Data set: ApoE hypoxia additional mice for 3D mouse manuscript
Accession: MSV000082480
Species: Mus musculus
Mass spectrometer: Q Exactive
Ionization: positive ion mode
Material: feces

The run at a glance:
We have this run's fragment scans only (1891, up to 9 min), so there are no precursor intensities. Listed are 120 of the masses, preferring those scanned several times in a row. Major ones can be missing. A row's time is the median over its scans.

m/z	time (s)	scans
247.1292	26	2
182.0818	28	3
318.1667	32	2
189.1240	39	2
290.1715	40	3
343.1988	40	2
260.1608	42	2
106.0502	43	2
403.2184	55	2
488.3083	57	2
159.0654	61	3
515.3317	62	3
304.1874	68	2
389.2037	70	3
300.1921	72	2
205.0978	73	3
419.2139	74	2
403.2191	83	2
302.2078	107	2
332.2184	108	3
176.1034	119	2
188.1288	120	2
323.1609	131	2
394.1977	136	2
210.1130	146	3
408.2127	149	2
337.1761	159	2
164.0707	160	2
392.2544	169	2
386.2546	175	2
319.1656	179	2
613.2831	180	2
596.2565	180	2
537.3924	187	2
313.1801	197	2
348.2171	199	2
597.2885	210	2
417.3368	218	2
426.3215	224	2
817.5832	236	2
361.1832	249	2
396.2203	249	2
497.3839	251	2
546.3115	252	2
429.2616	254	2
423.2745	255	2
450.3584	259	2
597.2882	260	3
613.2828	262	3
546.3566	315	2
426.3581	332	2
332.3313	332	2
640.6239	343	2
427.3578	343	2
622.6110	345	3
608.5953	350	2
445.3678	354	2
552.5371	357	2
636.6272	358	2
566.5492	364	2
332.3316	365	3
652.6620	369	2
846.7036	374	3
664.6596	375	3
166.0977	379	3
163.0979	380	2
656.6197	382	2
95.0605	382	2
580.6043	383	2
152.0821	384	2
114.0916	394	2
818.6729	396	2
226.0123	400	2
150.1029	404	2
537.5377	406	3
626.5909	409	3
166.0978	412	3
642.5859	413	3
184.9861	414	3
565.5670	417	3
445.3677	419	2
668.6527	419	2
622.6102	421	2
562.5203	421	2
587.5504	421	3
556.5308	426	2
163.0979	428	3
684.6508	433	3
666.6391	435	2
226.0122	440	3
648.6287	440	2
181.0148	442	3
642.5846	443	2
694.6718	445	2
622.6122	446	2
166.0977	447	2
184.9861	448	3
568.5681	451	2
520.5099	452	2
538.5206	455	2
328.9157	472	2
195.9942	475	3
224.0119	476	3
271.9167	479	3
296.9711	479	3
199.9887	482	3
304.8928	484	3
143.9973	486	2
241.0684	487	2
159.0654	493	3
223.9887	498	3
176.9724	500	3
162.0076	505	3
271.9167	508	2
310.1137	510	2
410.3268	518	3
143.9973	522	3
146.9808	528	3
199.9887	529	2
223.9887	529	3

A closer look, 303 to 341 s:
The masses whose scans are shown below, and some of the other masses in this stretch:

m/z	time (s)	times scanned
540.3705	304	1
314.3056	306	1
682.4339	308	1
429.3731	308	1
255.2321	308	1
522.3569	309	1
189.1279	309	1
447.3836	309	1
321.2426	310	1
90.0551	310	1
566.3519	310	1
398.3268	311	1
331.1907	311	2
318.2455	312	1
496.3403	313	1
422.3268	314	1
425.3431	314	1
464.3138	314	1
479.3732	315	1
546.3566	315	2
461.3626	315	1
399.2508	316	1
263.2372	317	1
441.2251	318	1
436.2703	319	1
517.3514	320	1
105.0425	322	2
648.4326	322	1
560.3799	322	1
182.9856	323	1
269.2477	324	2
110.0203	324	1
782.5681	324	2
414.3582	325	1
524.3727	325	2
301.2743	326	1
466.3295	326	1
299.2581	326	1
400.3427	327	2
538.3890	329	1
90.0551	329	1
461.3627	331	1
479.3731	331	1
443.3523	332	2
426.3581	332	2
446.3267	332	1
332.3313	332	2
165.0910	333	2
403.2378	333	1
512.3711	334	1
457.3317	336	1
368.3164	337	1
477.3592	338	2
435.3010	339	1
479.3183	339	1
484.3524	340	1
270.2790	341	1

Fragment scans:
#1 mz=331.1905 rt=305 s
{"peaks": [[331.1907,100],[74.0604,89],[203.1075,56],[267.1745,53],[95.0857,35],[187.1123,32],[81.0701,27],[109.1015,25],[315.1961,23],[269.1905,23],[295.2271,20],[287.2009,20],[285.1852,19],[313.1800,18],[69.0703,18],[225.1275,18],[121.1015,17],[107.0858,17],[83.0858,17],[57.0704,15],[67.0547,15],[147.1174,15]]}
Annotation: Composition C20H27O4+; not identified further. Confidence 0.99.
Possible structures for C20H26O4 [M+H]+ (probability): 15-Hydroxy-7-oxodehydroabietic acid, CC(C)(O)c1ccc2c(c1)C(=O)CC1C(C)(C(=O)O)CCCC21C, p=0.25; CC(C)c1ccc2c(c1)C(=O)CC1C(C)(C(=O)O)CCC(O)C21C, p=0.05; something else, p=0.70
Annotated peaks: 57.0704 = C4H9+; 67.0547 = C5H7+; 69.0703 = C5H9+; 81.0701 = C6H9+; 83.0858 = C6H11+; 95.0857 = C7H11+; 107.0858 = C8H11+; 109.1015 = C8H13+; 121.1015 = C9H13+; 147.1174 = C11H15+; 187.1123 = C13H15O+; 203.1075 = C13H15O2+; 225.1275 = C16H17O+; 267.1745 = C19H23O+ loss of CH2O2 + H2O; 269.1905 = C19H25O+ loss of CH2O3; 285.1852 = C19H25O2+ loss of CH2O2; 287.2009 = C19H27O2+ loss of CO2; 313.1800 = C20H25O3+ loss of H2O; 331.1907 = C20H27O4+ precursor

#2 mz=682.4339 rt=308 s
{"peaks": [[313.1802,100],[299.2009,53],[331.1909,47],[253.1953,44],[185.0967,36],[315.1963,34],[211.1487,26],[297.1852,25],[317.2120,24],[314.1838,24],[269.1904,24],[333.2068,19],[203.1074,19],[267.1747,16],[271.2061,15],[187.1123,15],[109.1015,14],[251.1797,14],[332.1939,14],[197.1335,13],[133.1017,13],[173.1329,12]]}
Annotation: Ion C40H60NO8+, likely [M+NH4]+ of C40H56O8; structure open. Confidence 0.79.
Annotated peaks: 109.1015 = C8H13+; 133.1017 = C10H13+; 173.1329 = C13H17+; 185.0967 = C13H13O+; 187.1123 = C13H15O+; 197.1335 = C15H17+; 203.1074 = C13H15O2+; 211.1487 = C16H19+; 251.1797 = C19H23+; 253.1953 = C19H25+; 267.1747 = C19H23O+; 269.1904 = C19H25O+; 271.2061 = C19H27O+; 297.1852 = C20H25O2+; 299.2009 = C20H27O2+; 313.1802 = C20H25O3+; 315.1963 = C20H27O3+; 317.2120 = C20H29O3+; 331.1909 = C20H27O4+; 333.2068 = C20H29O4+

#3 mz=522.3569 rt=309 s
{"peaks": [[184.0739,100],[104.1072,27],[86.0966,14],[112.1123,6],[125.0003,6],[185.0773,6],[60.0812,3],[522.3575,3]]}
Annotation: lysophosphatidylcholine; LPC 18:1; C26H52NO7P; [M+H]+.
Annotated peaks: 86.0966 = C5H12N+; 104.1072 = C5H14NO+; 112.1123 = C7H14N+; 125.0003 = C2H6O4P+; 184.0739 = C5H15NO4P+; 522.3575 = C26H53NO7P+ precursor

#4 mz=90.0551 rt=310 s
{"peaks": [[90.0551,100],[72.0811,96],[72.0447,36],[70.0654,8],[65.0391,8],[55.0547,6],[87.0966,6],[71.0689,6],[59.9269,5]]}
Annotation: Ion C3H8NO2+, likely [M+H]+ of C3H7NO2; structure open.

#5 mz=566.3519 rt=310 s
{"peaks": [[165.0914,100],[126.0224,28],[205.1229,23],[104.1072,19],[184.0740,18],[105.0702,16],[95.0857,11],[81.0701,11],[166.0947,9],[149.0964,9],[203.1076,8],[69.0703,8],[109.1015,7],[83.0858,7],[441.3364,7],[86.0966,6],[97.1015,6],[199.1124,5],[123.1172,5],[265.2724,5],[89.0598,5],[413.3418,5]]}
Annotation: Ranked ion formulas (unconfirmed): C31H52NO6S+ 0.85. If C31H52NO6S+: assigned ions: 441.3364 C29H45O3+, 413.3418 C28H45O2+, 205.1229 C13H17O2+, 203.1076 C13H15O2+, 199.1124 C14H15O+, 165.0914 C10H13O2+, 149.0964 C10H13O+, 126.0224 C2H8NO3S+, 123.1172 C9H15+, 109.1015 C8H13+, 105.0702 C8H9+, 104.1072 C5H14NO+, 97.1015 C7H13+, 95.0857 C7H11+, 86.0966 C5H12N+, 83.0858 C6H11+, 81.0701 C6H9+, 69.0703 C5H9+. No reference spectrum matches.

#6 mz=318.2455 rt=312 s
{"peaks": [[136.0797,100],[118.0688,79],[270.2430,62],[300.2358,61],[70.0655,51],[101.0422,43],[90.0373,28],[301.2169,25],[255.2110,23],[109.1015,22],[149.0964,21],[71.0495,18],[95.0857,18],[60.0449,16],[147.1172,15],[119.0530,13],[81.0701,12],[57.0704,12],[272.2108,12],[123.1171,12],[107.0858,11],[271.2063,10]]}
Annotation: Ion C17H36NO2S+, likely [M+H]+ of C17H35NO2S; structure open. Confidence 0.78.
Possible structures for C17H35NO2S [M+H]+ (probability): N-(1-hydroxy-4-methylsulfanylbutan-2-yl)dodecanamide, CCCCCCCCCCCC(=O)NC(CO)CCSC, p=0.23; something else, p=0.77
Annotated peaks: 57.0704 = C4H9+; 60.0449 = C2H6NO+; 70.0655 = C4H8N+; 71.0495 = C4H7O+; 81.0701 = C6H9+; 90.0373 = C3H8NS+; 95.0857 = C7H11+; 101.0422 = C5H9S+; 107.0858 = C8H11+; 109.1015 = C8H13+; 118.0688 = C5H12NS+; 119.0530 = C5H11OS+; 123.1171 = C9H15+; 136.0797 = C5H14NOS+; 147.1172 = C11H15+; 149.0964 = C10H13O+; 270.2430 = C16H32NO2+ loss of CH4S; 300.2358 = C17H34NOS+ loss of H2O

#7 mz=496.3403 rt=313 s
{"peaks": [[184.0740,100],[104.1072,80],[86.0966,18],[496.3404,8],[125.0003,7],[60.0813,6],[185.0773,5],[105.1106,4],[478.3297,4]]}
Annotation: lysophosphatidylcholine; LPC 16:0; C24H50NO7P; [M+H]+.
Annotated peaks: 60.0813 = C3H10N+; 86.0966 = C5H12N+; 104.1072 = C5H14NO+; 125.0003 = C2H6O4P+; 184.0740 = C5H15NO4P+; 496.3404 = C24H51NO7P+ precursor

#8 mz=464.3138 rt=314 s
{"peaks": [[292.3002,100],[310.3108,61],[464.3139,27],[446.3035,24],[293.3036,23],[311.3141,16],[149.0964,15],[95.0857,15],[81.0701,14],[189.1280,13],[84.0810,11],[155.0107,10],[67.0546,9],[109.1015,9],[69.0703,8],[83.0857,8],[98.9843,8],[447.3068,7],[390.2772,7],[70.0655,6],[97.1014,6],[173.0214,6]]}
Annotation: Ion C23H47NO6P+, likely [M+H]+ of C23H46NO6P; structure open. Confidence 0.96. Class: Glycerophospholipids.
Possible structures for C23H46NO6P [M+H]+ (probability): CCCCCC=CCC=CCCCCCCCCNCCOP(=O)(O)OCC(O)CO (in silico), p=0.13; something else, p=0.87
Annotated peaks: 67.0546 = C5H7+; 69.0703 = C5H9+; 70.0655 = C4H8N+; 81.0701 = C6H9+; 83.0857 = C6H11+; 84.0810 = C5H10N+; 95.0857 = C7H11+; 97.1014 = C7H13+; 98.9843 = H4O4P+; 109.1015 = C8H13+; 149.0964 = C10H13O+; 155.0107 = C3H8O5P+; 173.0214 = C3H10O6P+; 189.1280 = C13H17O+; 292.3002 = C20H38N+; 310.3108 = C20H40NO+; 390.2772 = C20H41NO4P+ loss of C3H6O2; 446.3035 = C23H45NO5P+ loss of H2O; 464.3139 = C23H47NO6P+ precursor

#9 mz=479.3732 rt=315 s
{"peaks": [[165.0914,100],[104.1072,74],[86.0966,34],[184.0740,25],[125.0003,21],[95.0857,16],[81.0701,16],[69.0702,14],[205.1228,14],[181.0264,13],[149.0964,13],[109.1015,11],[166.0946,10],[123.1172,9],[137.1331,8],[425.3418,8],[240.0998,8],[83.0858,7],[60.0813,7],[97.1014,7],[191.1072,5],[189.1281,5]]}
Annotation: Low-mass fragments fit 149.0964 C10H13O+, 137.1331 C10H17+, 123.1172 C9H15+, 109.1015 C8H13+, 104.1072 C5H14NO+, 97.1014 C7H13+, 95.0857 C7H11+, 86.0966 C5H12N+, 83.0858 C6H11+, 81.0701 C6H9+, 69.0702 C5H9+, 60.0813 C3H10N+. Commonly read as 104.1072 (choline), though other structures fit. No confident formula. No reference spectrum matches.

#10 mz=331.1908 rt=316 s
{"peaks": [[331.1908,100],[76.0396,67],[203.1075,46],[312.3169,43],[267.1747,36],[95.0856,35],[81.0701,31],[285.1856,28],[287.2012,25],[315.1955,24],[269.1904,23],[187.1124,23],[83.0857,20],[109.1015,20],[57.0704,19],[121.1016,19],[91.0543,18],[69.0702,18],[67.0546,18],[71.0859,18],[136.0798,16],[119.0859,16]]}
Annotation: Mass differences fit CO2 to 287.2012, CH2O2 to 285.1856, CH2O2 + H2O to 267.1747. Low-mass fragments fit 121.1016 C9H13+, 119.0859 C9H11+, 109.1015 C8H13+, 95.0856 C7H11+, 91.0543 C7H7+, 83.0857 C6H11+, 81.0701 C6H9+, 76.0396 C2H6NO2+, 71.0859 C5H11+, 69.0702 C5H9+, 67.0546 C5H7+, 57.0704 C4H9+. Commonly read as 91.0543 (benzyl or tropylium), though other structures fit. No confident formula. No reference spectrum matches.

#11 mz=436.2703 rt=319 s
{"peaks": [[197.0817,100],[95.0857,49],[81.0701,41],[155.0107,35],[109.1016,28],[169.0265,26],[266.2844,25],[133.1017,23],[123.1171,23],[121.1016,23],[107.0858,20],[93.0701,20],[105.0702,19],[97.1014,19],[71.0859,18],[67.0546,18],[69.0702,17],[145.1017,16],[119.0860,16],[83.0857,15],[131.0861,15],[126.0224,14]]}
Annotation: Ion C24H38NO6+, likely [M+NH4]+ of C24H34O6; structure open. Confidence 0.74.
Annotated peaks: 67.0546 = C5H7+; 69.0702 = C5H9+; 71.0859 = C5H11+; 81.0701 = C6H9+; 83.0857 = C6H11+; 93.0701 = C7H9+; 95.0857 = C7H11+; 97.1014 = C7H13+; 105.0702 = C8H9+; 107.0858 = C8H11+; 109.1016 = C8H13+; 119.0860 = C9H11+; 121.1016 = C9H13+; 123.1171 = C9H15+; 131.0861 = C10H11+; 133.1017 = C10H13+; 145.1017 = C11H13+; 197.0817 = C10H13O4+

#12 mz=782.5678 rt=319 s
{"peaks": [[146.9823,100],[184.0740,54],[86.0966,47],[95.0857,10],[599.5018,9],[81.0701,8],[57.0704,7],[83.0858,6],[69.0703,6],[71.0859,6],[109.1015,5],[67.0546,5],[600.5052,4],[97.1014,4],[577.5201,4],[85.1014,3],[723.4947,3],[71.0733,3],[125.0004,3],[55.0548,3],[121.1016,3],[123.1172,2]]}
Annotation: Ion C42H82NNaO8P+, likely [M+Na]+ of C42H82NO8P; structure open. Confidence 0.74. Class: Glycerophospholipids.
Annotated peaks: 57.0704 = C4H9+; 67.0546 = C5H7+; 69.0703 = C5H9+; 71.0859 = C5H11+; 81.0701 = C6H9+; 83.0858 = C6H11+; 86.0966 = C5H12N+; 95.0857 = C7H11+; 97.1014 = C7H13+; 109.1015 = C8H13+; 146.9823 = C2H5NaO4P+; 599.5018 = C37H68NaO4+

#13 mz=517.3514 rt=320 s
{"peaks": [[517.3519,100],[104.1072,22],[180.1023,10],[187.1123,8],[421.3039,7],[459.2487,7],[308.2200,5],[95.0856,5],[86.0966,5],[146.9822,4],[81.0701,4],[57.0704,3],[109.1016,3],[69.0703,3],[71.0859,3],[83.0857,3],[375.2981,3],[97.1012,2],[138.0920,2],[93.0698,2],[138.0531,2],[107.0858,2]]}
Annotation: Low-mass fragments fit 138.0920 C8H12NO+, 109.1016 C8H13+, 107.0858 C8H11+, 104.1072 C5H14NO+, 97.1012 C7H13+, 95.0856 C7H11+, 93.0698 C7H9+, 86.0966 C5H12N+, 83.0857 C6H11+, 81.0701 C6H9+, 71.0859 C5H11+, 69.0703 C5H9+, 57.0704 C4H9+. Commonly read as 104.1072 (choline), 86.0966 (leucine or isoleucine immonium), though other structures fit. No confident formula. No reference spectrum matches.

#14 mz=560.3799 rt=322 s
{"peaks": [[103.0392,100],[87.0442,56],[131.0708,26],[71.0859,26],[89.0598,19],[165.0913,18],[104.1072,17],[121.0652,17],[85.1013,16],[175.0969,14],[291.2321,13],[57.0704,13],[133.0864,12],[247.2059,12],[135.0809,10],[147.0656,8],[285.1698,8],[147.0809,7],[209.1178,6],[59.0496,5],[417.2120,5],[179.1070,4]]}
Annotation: [M+NH4]+ of C29H50O9; a weak lead is CCCCCCCCCc1ccc(OCCOCCOCCOCCOCCOCCOCC(=O)O)cc1 or something close to it. Confidence 0.52.
Possible structures for C29H50O9 [M+NH4]+ (probability): CCCCCCCCCc1ccc(OCCOCCOCCOCCOCCOCCOCC(=O)O)cc1, p=0.36; CCC(C)CCC(CC)c1ccc(OCCOCCOCCOCCOCCOCCOCC(=O)O)cc1, p=0.08; something else, p=0.56
Annotated peaks: 57.0704 = C4H9+; 59.0496 = C3H7O+; 71.0859 = C5H11+; 85.1013 = C6H13+; 87.0442 = C4H7O2+; 89.0598 = C4H9O2+; 103.0392 = C4H7O3+; 121.0652 = C8H9O+; 131.0708 = C6H11O3+; 133.0864 = C6H13O3+; 135.0809 = C9H11O+; 147.0656 = C6H11O4+; 147.0809 = C10H11O+; 165.0913 = C10H13O2+; 175.0969 = C8H15O4+; 179.1070 = C11H15O2+; 209.1178 = C12H17O3+; 247.2059 = C17H27O+; 285.1698 = C15H25O5+; 291.2321 = C19H31O2+; 417.2120 = C20H33O9+

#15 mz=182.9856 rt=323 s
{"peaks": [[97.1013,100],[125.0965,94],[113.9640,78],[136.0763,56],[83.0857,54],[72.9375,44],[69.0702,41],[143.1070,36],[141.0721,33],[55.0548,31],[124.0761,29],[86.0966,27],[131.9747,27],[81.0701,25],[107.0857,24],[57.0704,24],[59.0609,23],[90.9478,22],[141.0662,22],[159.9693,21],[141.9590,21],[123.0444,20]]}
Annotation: Likely inorganic or metal-containing ion. This scan alone may not settle the call. Confidence 0.78.

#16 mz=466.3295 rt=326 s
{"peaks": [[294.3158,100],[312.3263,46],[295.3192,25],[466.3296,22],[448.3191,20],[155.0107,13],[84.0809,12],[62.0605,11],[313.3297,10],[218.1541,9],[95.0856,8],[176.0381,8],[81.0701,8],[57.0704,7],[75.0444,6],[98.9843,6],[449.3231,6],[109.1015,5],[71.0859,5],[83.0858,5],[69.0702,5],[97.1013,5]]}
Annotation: Ion C23H49NO6P+, likely [M+H]+ of C23H48NO6P; structure open. Confidence 0.95. Class: Glycerophospholipids.
Annotated peaks: 57.0704 = C4H9+; 62.0605 = C2H8NO+; 69.0702 = C5H9+; 71.0859 = C5H11+; 75.0444 = C3H7O2+; 81.0701 = C6H9+; 83.0858 = C6H11+; 84.0809 = C5H10N+; 95.0856 = C7H11+; 97.1013 = C7H13+; 98.9843 = H4O4P+; 109.1015 = C8H13+; 155.0107 = C3H8O5P+; 218.1541 = C14H20NO+; 294.3158 = C20H40N+; 312.3263 = C20H42NO+; 448.3191 = C23H47NO5P+ loss of H2O; 466.3296 = C23H49NO6P+ precursor

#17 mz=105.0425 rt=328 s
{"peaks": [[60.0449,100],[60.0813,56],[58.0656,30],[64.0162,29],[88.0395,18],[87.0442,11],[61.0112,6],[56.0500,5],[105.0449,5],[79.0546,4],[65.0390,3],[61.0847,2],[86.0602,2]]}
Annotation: Composition C4H6N2Na+; not identified further. This ion alone may not settle the call.

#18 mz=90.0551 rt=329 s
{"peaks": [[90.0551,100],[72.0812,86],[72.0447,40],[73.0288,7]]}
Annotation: Ion C3H8NO2+, likely [M+H]+ of C3H7NO2; structure open.

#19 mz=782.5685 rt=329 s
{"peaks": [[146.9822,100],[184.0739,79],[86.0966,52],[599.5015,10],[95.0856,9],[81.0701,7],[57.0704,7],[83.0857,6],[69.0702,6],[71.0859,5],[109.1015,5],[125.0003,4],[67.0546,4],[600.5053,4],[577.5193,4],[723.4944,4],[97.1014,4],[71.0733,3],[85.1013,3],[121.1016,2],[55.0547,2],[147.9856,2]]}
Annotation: Ion C42H82NNaO8P+, likely [M+Na]+ of C42H82NO8P; structure open. Confidence 0.74. Class: Glycerophospholipids.
Annotated peaks: 57.0704 = C4H9+; 67.0546 = C5H7+; 69.0702 = C5H9+; 71.0859 = C5H11+; 81.0701 = C6H9+; 83.0857 = C6H11+; 86.0966 = C5H12N+; 95.0856 = C7H11+; 109.1015 = C8H13+; 146.9822 = C2H5NaO4P+; 599.5015 = C37H68NaO4+

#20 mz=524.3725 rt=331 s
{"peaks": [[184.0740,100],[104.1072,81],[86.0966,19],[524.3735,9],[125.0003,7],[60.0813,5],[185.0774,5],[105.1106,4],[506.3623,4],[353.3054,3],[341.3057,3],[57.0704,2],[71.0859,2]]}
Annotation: Fragments are those of a lysophosphatidylcholine. Mass fits LPC 18:0, C26H54NO7P, as [M+H]+. The spectrum gives chain length, not branching or attachment site.
Annotated peaks: 60.0813 = C3H10N+; 86.0966 = C5H12N+; 104.1072 = C5H14NO+; 125.0003 = C2H6O4P+; 184.0740 = C5H15NO4P+; 524.3735 = C26H55NO7P+ precursor

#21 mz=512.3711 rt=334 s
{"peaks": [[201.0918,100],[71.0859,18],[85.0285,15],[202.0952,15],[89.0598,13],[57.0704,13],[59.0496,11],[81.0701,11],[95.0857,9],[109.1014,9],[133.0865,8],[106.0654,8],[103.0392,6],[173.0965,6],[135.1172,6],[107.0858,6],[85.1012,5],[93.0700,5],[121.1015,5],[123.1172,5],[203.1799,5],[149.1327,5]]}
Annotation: Low-mass fragments fit 135.1172 C10H15+, 133.0865 C6H13O3+, 121.1015 C9H13+, 109.1014 C8H13+, 107.0858 C8H11+, 106.0654 C7H8N+, 103.0392 C4H7O3+, 95.0857 C7H11+, 93.0700 C7H9+, 89.0598 C4H9O2+, 85.1012 C6H13+, 85.0285 C4H5O2+, 81.0701 C6H9+, 71.0859 C5H11+, 59.0496 C3H7O+, 57.0704 C4H9+. Ranked ion formulas (unconfirmed): C25H55NO7P+ 0.39; C27H50N3O6+ 0.09. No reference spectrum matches.

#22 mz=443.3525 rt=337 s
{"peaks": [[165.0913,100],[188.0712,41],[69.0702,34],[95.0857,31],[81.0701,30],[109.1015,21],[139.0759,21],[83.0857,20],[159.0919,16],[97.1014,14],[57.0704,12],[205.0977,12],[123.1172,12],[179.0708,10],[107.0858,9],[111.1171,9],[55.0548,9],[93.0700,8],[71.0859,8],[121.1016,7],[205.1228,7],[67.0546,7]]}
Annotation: Composition C29H47O3+; not identified further. Confidence 0.98. Class: Prenol lipids. This scan alone may not settle the call.
Annotated peaks: 55.0548 = C4H7+; 57.0704 = C4H9+; 67.0546 = C5H7+; 69.0702 = C5H9+; 71.0859 = C5H11+; 81.0701 = C6H9+; 83.0857 = C6H11+; 93.0700 = C7H9+; 95.0857 = C7H11+; 97.1014 = C7H13+; 107.0858 = C8H11+; 109.1015 = C8H13+; 111.1171 = C8H15+; 121.1016 = C9H13+; 123.1172 = C9H15+; 139.0759 = C8H11O2+; 165.0913 = C10H13O2+; 179.0708 = C10H11O3+; 205.1228 = C13H17O2+

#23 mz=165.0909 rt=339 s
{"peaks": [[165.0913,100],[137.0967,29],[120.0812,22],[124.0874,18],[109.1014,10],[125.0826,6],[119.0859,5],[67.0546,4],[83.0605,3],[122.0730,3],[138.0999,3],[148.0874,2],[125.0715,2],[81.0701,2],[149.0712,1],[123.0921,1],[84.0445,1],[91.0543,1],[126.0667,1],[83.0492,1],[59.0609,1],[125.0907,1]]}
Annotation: Mass differences fit CO to 137.0967, CH2O2 to 119.0859. Low-mass fragments fit 148.0874 C8H10N3+, 137.0967 C9H13O+, 125.0715 C6H9N2O+, 124.0874 C6H10N3+, 120.0812 C8H10N+, 119.0859 C9H11+, 109.1014 C8H13+, 81.0701 C6H9+, 67.0546 C5H7+. Commonly read as 120.0812 (phenylalanine immonium), though other structures fit. No confident formula. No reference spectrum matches.

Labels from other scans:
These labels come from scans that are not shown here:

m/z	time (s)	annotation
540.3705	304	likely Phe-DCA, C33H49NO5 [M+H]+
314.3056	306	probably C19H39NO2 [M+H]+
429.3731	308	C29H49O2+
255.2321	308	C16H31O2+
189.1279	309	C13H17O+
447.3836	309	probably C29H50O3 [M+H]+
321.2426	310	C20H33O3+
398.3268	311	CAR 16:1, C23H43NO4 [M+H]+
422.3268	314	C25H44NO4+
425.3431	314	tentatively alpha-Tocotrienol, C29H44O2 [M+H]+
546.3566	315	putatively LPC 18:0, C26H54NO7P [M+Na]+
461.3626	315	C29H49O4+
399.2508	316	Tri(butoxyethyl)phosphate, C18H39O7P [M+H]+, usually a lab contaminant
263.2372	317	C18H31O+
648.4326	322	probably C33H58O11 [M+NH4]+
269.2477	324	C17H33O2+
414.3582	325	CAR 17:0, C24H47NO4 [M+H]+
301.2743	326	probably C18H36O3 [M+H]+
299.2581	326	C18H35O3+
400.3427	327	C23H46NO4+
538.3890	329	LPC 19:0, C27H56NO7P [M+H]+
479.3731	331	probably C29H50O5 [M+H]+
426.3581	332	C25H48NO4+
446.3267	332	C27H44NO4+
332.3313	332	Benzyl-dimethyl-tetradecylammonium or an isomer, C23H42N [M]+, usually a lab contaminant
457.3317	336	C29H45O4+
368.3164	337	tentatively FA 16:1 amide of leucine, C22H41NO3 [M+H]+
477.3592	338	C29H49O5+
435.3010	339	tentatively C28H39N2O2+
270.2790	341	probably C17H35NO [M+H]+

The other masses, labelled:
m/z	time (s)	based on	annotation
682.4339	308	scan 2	probably C40H56O8 [M+NH4]+
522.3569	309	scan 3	LPC 18:1, C26H52NO7P [M+H]+
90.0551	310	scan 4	probably C3H7NO2 [M+H]+
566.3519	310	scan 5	no label
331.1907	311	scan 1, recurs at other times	C20H27O4+ (perhaps background, or a peak's tail)
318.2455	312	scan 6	probably C17H35NO2S [M+H]+
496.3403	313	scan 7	LPC 16:0, C24H50NO7P [M+H]+
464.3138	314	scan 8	probably C23H46NO6P [M+H]+
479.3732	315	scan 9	no label
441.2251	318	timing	probably [M+Na]+ of the molecule that gives 436.2703 (C24H34O6)
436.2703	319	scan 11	probably C24H34O6 [M+NH4]+
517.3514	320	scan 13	no label
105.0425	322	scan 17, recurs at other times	probably C4H6N2Na+ (perhaps background, or a peak's tail)
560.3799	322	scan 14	tentatively CCCCCCCCCc1ccc(OCCOCCOCCOCCOCCOCCOCC(=O)O)cc1 or an isomer, C29H50O9 [M+NH4]+, usually a lab contaminant
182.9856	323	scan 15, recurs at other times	probably an inorganic or metal-containing ion (perhaps background, or a peak's tail)
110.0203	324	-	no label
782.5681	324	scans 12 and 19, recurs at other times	probably C42H82NO8P [M+Na]+ (perhaps background, or a peak's tail)
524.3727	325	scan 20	LPC 18:0, C26H54NO7P [M+H]+
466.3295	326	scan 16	probably C23H48NO6P [M+H]+
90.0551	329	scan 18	probably C3H7NO2 [M+H]+
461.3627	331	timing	probably [M+H-H2O]+ of the molecule that gives 479.3731 (C29H50O5)
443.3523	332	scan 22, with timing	probably [M+H-2H2O]+ of the molecule that gives 479.3731 (C29H50O5)
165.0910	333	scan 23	no label
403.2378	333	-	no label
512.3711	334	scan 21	no label
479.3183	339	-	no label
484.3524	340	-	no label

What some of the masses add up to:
- At 319 s, 2 masses probably come from one molecule, C24H34O6: 436.2703 [M+NH4]+ and 441.2251 [M+Na]+.
- At 331 s, 3 masses probably come from one molecule, C29H50O5: 479.3731 [M+H]+, 461.3627 [M+H-H2O]+ and 443.3523 [M+H-2H2O]+.